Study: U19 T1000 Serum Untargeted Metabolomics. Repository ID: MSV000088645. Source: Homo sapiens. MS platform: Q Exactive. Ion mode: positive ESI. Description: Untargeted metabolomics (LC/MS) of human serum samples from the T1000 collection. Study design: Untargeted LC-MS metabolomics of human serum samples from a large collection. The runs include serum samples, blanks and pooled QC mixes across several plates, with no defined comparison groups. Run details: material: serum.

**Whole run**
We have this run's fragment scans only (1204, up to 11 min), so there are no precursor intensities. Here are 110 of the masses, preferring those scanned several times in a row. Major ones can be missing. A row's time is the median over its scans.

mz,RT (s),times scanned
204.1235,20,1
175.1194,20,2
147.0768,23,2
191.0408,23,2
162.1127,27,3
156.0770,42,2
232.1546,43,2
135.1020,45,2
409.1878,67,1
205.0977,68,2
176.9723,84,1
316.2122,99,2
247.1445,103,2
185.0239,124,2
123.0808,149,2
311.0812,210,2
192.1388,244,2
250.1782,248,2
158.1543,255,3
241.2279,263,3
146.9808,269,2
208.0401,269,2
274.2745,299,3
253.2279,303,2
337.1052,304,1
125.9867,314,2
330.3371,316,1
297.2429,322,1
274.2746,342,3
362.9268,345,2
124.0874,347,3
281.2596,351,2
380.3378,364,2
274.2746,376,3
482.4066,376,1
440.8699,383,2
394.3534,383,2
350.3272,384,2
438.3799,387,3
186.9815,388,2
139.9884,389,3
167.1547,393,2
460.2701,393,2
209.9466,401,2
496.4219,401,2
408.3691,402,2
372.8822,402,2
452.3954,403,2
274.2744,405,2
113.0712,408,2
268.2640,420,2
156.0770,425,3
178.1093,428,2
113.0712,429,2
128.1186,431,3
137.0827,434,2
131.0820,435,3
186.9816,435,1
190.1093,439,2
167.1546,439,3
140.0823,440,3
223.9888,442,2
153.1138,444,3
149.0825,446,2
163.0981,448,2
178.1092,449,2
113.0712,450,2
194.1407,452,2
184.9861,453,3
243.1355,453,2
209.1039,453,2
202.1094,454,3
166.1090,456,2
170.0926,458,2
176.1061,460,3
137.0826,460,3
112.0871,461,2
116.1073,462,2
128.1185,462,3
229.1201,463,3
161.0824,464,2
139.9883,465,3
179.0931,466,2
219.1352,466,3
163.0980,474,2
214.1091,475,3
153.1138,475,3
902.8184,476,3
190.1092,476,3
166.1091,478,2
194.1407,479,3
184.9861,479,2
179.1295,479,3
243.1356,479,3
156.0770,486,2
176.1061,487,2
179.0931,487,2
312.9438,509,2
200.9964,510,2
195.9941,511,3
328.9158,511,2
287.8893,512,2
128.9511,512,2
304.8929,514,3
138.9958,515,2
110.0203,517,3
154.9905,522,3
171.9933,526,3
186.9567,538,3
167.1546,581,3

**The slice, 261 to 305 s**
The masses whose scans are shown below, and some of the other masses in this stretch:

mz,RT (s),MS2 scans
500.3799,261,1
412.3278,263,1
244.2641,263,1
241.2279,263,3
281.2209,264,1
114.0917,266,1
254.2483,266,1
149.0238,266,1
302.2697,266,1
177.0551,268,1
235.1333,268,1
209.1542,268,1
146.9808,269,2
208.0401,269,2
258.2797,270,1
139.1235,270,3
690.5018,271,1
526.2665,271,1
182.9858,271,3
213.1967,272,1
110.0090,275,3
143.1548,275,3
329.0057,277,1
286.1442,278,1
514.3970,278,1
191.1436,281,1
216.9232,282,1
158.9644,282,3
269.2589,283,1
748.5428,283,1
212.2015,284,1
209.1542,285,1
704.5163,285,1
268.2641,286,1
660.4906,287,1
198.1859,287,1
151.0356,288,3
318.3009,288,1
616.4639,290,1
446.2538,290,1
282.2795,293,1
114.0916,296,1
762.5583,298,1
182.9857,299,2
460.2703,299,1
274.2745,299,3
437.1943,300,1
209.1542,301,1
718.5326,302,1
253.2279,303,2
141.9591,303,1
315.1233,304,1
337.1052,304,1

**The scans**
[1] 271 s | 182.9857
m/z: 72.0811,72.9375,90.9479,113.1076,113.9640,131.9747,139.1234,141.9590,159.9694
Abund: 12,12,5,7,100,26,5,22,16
Reads as inorganic or metal-containing ion. (p = 0.80)

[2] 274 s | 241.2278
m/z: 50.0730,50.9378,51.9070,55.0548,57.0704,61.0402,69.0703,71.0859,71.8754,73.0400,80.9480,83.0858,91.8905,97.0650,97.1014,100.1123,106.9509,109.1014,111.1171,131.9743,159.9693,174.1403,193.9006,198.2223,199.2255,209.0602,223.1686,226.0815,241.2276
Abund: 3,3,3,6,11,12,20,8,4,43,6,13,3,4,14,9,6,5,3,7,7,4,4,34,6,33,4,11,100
C14H29N2O+; most likely C14H28N2O as [M+H]+. No structure assigned. (p = 0.87).
Candidates for C14H28N2O [M+H]+, with the chance of each: 5,5-dipentyl-1,3-diazinan-2-one, CCCCCC1(CCCCC)CNC(=O)NC1: 0.08; 4-undecylimidazolidin-2-one, CCCCCCCCCCCC1CNC(=O)N1: 0.08; something else: 0.84
Fragment ions: 55.0548 = C4H7+ loss of C10H22N2O; 57.0704 = C4H9+ loss of C10H20N2O; 69.0703 = C5H9+ loss of C9H20N2O; 71.0859 = C5H11+ loss of C9H18N2O; 73.0400 = C2H5N2O+ loss of C12H24; 83.0858 = C6H11+ loss of C8H18N2O; 97.0650 = C6H9O+ loss of C8H20N2; 97.1014 = C7H13+ loss of C7H16N2O; 100.1123 = C6H14N+ loss of C8H15NO; 109.1014 = C8H13+ loss of C6H16N2O; 111.1171 = C8H15+ loss of C6H14N2O; 198.2223 = C13H28N+ loss of HNCO; 241.2276 = C14H29N2O+ precursor

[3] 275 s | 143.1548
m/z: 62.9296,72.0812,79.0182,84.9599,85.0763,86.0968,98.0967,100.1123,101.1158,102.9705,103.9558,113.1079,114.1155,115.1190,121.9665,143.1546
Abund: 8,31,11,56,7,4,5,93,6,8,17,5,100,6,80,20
C8H19N2+; most likely C8H18N2 as [M+H]+. No structure assigned. (p = 0.74).
Fragment ions: 72.0812 = C4H10N+ loss of C4H9N; 85.0763 = C4H9N2+ loss of C4H10; 86.0968 = C5H12N+ loss of C3H7N; 98.0967 = C6H12N+ loss of C2H7N; 100.1123 = C6H14N+ loss of C2H5N; 113.1079 = C6H13N2+ loss of C2H6; 143.1546 = C8H19N2+ precursor

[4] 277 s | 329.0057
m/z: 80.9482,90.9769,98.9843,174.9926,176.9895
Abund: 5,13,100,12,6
Reads as inorganic or metal-containing ion. (p = 0.80)

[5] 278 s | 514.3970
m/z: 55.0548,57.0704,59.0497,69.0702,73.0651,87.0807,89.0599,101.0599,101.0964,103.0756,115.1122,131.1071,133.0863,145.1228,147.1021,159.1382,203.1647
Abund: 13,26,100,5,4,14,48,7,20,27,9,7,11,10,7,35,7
Tentative composition C25H56NO9+. (p = 0.58).
Fragment ions: 55.0548 = C4H7+; 57.0704 = C4H9+; 59.0497 = C3H7O+; 69.0702 = C5H9+; 73.0651 = C4H9O+; 87.0807 = C5H11O+; 89.0599 = C4H9O2+; 101.0599 = C5H9O2+; 101.0964 = C6H13O+; 103.0756 = C5H11O2+; 115.1122 = C7H15O+; 131.1071 = C7H15O2+; 133.0863 = C6H13O3+; 145.1228 = C8H17O2+; 147.1021 = C7H15O3+; 159.1382 = C9H19O2+; 203.1647 = C11H23O3+

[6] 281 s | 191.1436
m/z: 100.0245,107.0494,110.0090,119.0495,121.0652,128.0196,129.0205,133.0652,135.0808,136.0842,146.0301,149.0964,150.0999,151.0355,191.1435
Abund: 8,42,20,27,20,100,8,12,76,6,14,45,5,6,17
Tentative composition C13H19O+. This spectrum alone may not be enough to confirm it. (p = 0.84).
Fragment ions: 107.0494 = C7H7O+ loss of C6H12; 119.0495 = C8H7O+ loss of C5H12; 121.0652 = C8H9O+ loss of C5H10; 133.0652 = C9H9O+ loss of C4H10; 135.0808 = C9H11O+ loss of C4H8; 149.0964 = C10H13O+ loss of C3H6; 191.1435 = C13H19O+ precursor

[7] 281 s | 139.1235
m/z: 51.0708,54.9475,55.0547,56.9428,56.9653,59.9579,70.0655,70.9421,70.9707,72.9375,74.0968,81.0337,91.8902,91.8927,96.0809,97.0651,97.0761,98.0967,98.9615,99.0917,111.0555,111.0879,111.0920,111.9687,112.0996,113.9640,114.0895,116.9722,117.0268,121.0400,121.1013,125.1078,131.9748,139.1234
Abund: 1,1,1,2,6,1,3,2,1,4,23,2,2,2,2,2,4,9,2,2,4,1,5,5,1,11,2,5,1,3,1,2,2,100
Tentative composition C8H15N2+. This spectrum alone may not be enough to confirm it. (p = 0.83).
Fragment ions: 55.0547 = C4H7+ loss of C4H8N2; 70.0655 = C4H8N+ loss of C4H7N; 74.0968 = C4H12N+ loss of C4H3N; 96.0809 = C6H10N+ loss of C2H5N; 97.0761 = C5H9N2+ loss of C3H6; 98.0967 = C6H12N+ loss of C2H3N; 99.0917 = C5H11N2+ loss of C3H4; 111.0920 = C6H11N2+ loss of C2H4; 125.1078 = C7H13N2+ loss of CH2; 139.1234 = C8H15N2+ precursor

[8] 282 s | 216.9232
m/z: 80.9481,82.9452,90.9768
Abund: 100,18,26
Reads as salt cluster ion (C2O2ClF3Na3+). (p = 0.97)

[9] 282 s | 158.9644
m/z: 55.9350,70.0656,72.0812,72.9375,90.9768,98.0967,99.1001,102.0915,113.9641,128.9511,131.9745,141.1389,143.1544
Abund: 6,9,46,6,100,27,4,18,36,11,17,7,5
Reads as salt cluster ion. This scan alone may not settle the call. (p = 0.78)

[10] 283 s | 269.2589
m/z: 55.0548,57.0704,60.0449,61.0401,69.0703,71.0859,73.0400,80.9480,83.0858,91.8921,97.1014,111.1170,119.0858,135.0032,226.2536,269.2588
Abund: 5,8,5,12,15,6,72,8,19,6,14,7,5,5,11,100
C16H33N2O+; most likely C16H32N2O as [M+H]+. No structure assigned. (p = 0.80).
Fragment ions: 55.0548 = C4H7+; 57.0704 = C4H9+; 60.0449 = C2H6NO+; 69.0703 = C5H9+; 71.0859 = C5H11+ loss of C11H22N2O; 73.0400 = C2H5N2O+ loss of C14H28; 83.0858 = C6H11+ loss of C10H22N2O; 97.1014 = C7H13+ loss of C9H20N2O; 111.1170 = C8H15+ loss of C8H18N2O; 119.0858 = C9H11+; 226.2536 = C15H32N+ loss of HNCO; 269.2588 = C16H33N2O+ precursor

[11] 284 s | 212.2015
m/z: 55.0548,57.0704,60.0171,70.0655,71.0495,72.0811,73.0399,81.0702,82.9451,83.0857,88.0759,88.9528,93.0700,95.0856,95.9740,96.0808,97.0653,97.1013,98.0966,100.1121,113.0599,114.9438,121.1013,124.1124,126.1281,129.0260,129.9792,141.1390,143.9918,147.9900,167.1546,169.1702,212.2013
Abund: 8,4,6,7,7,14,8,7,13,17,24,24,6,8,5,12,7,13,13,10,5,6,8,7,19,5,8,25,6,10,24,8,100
C13H26NO+; most likely C13H25NO as [M+H]+. No structure assigned. (p = 0.83).
Candidates for C13H25NO [M+H]+, with the chance of each: N-Ethyl-4-menthane-3-carboxamide, CCNC(=O)C1CC(C)CCC1C(C)C: 0.33; N-undec-10-enylacetamide, C=CCCCCCCCCCNC(C)=O: 0.04; something else: 0.63
Fragment ions: 55.0548 = C4H7+ loss of C9H19NO; 57.0704 = C4H9+ loss of C9H17NO; 70.0655 = C4H8N+ loss of C9H18O; 71.0495 = C4H7O+ loss of C9H19N; 72.0811 = C4H10N+ loss of C9H16O; 81.0702 = C6H9+ loss of C7H17NO; 83.0857 = C6H11+ loss of C7H15NO; 88.0759 = C4H10NO+ loss of C9H16; 93.0700 = C7H9+; 95.0856 = C7H11+ loss of C6H15NO; 96.0808 = C6H10N+ loss of C7H16O; 97.0653 = C6H9O+ loss of C7H17N; 97.1013 = C7H13+ loss of C6H13NO; 98.0966 = C6H12N+ loss of C7H14O; 100.1121 = C6H14N+ loss of C7H12O; 124.1124 = C8H14N+ loss of C5H12O; 126.1281 = C8H16N+ loss of C5H10O; 212.2013 = C13H26NO+ precursor

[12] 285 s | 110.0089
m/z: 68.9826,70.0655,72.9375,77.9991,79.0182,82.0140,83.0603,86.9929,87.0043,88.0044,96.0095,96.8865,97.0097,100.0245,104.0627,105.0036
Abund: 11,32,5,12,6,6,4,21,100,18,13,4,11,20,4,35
Reads as magnesium adduct ion (MgC3H4NO2+). (p = 0.78)

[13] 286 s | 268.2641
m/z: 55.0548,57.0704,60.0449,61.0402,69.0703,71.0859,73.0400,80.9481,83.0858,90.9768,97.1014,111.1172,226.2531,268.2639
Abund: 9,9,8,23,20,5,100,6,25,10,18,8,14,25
The ion is C17H34NO+. This scan alone may not settle the call. Much of the strong signal is not assigned to this ion.

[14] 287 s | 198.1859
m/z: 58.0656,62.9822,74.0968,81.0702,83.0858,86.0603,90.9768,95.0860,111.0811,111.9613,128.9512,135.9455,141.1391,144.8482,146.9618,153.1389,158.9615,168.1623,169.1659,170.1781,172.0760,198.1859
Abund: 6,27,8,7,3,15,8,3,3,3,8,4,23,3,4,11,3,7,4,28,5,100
Tentative composition C12H24NO+. This spectrum alone may not be enough to confirm it.

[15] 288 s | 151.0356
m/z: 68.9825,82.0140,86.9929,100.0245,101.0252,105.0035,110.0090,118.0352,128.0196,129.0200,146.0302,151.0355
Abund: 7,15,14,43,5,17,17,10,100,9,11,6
Reads as magnesium adduct ion (MgC5H7N2O2+). (p = 0.79)

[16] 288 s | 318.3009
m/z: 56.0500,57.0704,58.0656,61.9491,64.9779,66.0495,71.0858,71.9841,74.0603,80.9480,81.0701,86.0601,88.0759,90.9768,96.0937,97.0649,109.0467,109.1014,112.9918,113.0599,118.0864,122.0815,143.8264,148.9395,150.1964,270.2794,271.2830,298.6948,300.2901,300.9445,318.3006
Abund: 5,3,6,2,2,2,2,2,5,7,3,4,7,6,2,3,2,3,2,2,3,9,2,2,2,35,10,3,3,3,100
Tentatively N,N-bis(2-hydroxyethyl)tetradecan-1-amine oxide, CCCCCCCCCCCCCC[N+]([O-])(CCO)CCO or a related isomer (C18H39NO3, [M+H]+). (p = 0.67). Class: Organonitrogen compounds.
Fragment ions: 56.0500 = C3H6N+; 57.0704 = C4H9+; 58.0656 = C3H8N+; 71.0858 = C5H11+; 74.0603 = C3H8NO+; 81.0701 = C6H9+; 86.0601 = C4H8NO+; 88.0759 = C4H10NO+; 97.0649 = C6H9O+; 109.1014 = C8H13+; 113.0599 = C6H9O2+; 118.0864 = C5H12NO2+; 122.0815 = C4H12NO3+ loss of C14H28; 270.2794 = C17H36NO+ loss of CH4O2; 300.2901 = C18H38NO2+ loss of H2O; 318.3006 = C18H40NO3+ precursor

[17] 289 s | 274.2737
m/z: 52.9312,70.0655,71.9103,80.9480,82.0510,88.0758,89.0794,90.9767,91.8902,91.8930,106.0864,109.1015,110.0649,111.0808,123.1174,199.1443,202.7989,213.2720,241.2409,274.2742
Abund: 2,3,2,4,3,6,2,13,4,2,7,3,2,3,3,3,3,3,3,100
The ion is C16H36NO2+. This scan alone may not settle the call.

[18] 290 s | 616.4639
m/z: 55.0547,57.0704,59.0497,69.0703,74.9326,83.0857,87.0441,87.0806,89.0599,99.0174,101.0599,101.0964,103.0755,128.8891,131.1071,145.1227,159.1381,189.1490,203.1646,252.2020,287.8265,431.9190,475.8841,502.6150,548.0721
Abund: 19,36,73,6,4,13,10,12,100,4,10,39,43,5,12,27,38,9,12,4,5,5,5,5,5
Tentatively CCCCCCCCCCOCCOCCOCCOCCOCCOCCOCCOCCOCCOCCO or a related isomer (C30H62O11, [M+NH4]+). (p = 0.51). Class: Organooxygen compounds.
Fragment ions: 55.0547 = C4H7+; 57.0704 = C4H9+; 59.0497 = C3H7O+; 69.0703 = C5H9+; 83.0857 = C6H11+; 87.0441 = C4H7O2+; 87.0806 = C5H11O+; 89.0599 = C4H9O2+; 101.0599 = C5H9O2+; 101.0964 = C6H13O+; 103.0755 = C5H11O2+; 131.1071 = C7H15O2+; 145.1227 = C8H17O2+; 159.1381 = C9H19O2+; 189.1490 = C10H21O3+; 203.1646 = C11H23O3+

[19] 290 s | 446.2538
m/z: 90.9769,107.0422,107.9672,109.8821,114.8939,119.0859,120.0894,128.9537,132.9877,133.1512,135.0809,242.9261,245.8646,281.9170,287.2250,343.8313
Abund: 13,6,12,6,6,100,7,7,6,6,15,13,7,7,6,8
Tentative composition C25H36NO6+. This scan alone may not settle the call. (p = 0.69).
Fragment ions: 119.0859 = C9H11+; 135.0809 = C9H11O+

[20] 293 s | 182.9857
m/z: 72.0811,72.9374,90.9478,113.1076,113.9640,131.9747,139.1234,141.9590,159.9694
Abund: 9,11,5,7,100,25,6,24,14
Reads as inorganic or metal-containing ion. (p = 0.80)

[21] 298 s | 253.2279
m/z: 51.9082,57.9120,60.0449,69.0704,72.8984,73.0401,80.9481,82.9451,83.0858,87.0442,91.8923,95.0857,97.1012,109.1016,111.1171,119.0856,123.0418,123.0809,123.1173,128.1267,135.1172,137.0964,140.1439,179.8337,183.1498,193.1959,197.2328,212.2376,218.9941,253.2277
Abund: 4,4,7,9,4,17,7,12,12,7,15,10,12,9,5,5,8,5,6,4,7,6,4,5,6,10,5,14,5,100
Tentative composition C15H29N2O+. This scan alone may not settle the call. (p = 0.77).
Fragment ions: 60.0449 = C2H6NO+ loss of C13H23N; 69.0704 = C5H9+ loss of C10H20N2O; 73.0401 = C2H5N2O+ loss of C13H24; 83.0858 = C6H11+ loss of C9H18N2O; 95.0857 = C7H11+ loss of C8H18N2O; 97.1012 = C7H13+ loss of C8H16N2O; 109.1016 = C8H13+ loss of C7H16N2O; 111.1171 = C8H15+ loss of C7H14N2O; 119.0856 = C9H11+; 123.0809 = C8H11O+ loss of C7H18N2; 123.1173 = C9H15+ loss of C6H14N2O; 135.1172 = C10H15+ loss of C5H14N2O; 137.0964 = C9H13O+ loss of C6H16N2; 140.1439 = C9H18N+ loss of C6H11NO; 183.1498 = C10H19N2O+ loss of C5H10; 193.1959 = C14H25+ loss of CH4N2O; 253.2277 = C15H29N2O+ precursor

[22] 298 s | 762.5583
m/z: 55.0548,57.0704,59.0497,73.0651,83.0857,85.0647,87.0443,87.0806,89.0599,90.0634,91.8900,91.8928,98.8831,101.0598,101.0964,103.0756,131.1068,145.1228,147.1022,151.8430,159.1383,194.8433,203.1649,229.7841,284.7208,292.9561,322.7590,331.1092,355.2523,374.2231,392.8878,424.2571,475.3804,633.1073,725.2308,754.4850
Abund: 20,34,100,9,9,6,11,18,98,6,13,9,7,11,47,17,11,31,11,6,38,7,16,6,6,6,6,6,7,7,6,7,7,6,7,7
Tentative composition C37H80NO14+. (p = 0.84). Class: Organooxygen compounds.
Fragment ions: 55.0548 = C4H7+; 57.0704 = C4H9+; 59.0497 = C3H7O+; 73.0651 = C4H9O+; 83.0857 = C6H11+; 85.0647 = C5H9O+; 87.0443 = C4H7O2+; 87.0806 = C5H11O+; 89.0599 = C4H9O2+; 101.0598 = C5H9O2+; 101.0964 = C6H13O+; 103.0756 = C5H11O2+; 131.1068 = C7H15O2+; 145.1228 = C8H17O2+; 147.1022 = C7H15O3+; 159.1383 = C9H19O2+; 203.1649 = C11H23O3+

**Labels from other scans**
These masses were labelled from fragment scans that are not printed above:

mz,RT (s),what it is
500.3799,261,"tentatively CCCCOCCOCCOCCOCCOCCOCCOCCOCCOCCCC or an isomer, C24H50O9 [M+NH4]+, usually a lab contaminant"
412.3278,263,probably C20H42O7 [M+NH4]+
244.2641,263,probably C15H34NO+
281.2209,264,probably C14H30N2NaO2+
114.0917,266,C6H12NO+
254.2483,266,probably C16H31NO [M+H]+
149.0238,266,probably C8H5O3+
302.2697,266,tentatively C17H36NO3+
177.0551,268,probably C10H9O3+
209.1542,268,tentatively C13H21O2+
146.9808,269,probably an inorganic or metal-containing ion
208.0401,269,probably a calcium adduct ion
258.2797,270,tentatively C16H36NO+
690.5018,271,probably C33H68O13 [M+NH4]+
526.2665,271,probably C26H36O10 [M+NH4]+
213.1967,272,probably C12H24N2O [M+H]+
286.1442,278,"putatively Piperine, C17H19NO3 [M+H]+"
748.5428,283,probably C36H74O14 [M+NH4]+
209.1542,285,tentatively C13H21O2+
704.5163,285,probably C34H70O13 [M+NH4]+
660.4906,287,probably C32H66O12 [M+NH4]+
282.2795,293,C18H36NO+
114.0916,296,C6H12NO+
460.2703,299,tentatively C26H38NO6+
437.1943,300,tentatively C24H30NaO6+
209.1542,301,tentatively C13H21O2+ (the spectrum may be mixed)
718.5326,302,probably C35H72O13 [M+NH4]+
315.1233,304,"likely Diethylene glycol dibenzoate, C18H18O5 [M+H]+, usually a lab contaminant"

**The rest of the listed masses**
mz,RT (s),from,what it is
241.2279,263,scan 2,probably C14H28N2O [M+H]+
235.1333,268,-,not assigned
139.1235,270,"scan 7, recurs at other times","tentatively C8H15N2+ (perhaps background, or a peak's tail)"
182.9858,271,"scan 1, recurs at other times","probably an inorganic or metal-containing ion (perhaps background, or a peak's tail)"
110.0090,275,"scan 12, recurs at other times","probably a magnesium adduct ion (perhaps background, or a peak's tail)"
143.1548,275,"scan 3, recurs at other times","probably C8H18N2 [M+H]+ (perhaps background, or a peak's tail)"
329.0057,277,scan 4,probably an inorganic or metal-containing ion
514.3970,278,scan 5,tentatively C25H56NO9+
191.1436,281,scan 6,tentatively C13H19O+
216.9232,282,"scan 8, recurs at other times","probably a salt cluster ion (perhaps background, or a peak's tail)"
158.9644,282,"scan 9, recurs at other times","probably a salt cluster ion (perhaps background, or a peak's tail)"
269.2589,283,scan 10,probably C16H32N2O [M+H]+
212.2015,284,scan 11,probably C13H25NO [M+H]+
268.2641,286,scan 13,probably C17H34NO+ (the spectrum may be mixed)
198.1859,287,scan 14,tentatively C12H24NO+
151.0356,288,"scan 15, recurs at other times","probably a magnesium adduct ion (perhaps background, or a peak's tail)"
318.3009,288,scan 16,"tentatively N,N-bis(2-hydroxyethyl)tetradecan-1-amine oxide or an isomer, C18H39NO3 [M+H]+, usually a lab contaminant"
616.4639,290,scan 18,"tentatively CCCCCCCCCCOCCOCCOCCOCCOCCOCCOCCOCCOCCOCCO or an isomer, C30H62O11 [M+NH4]+, usually a lab contaminant"
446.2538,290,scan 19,tentatively C25H36NO6+
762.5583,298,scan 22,tentatively C37H80NO14+
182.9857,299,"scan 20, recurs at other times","probably an inorganic or metal-containing ion (perhaps background, or a peak's tail)"
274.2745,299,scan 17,probably C16H36NO2+
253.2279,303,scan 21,tentatively C15H29N2O+
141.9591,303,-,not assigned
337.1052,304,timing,"probably [M+Na]+ of the molecule that gives 315.1233 (likely Diethylene glycol dibenzoate), usually a lab contaminant"

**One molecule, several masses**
- At 304 s, 2 masses probably come from one molecule, likely Diethylene glycol dibenzoate (C18H18O5), usually a lab contaminant: 315.1233 [M+H]+ and 337.1052 [M+Na]+.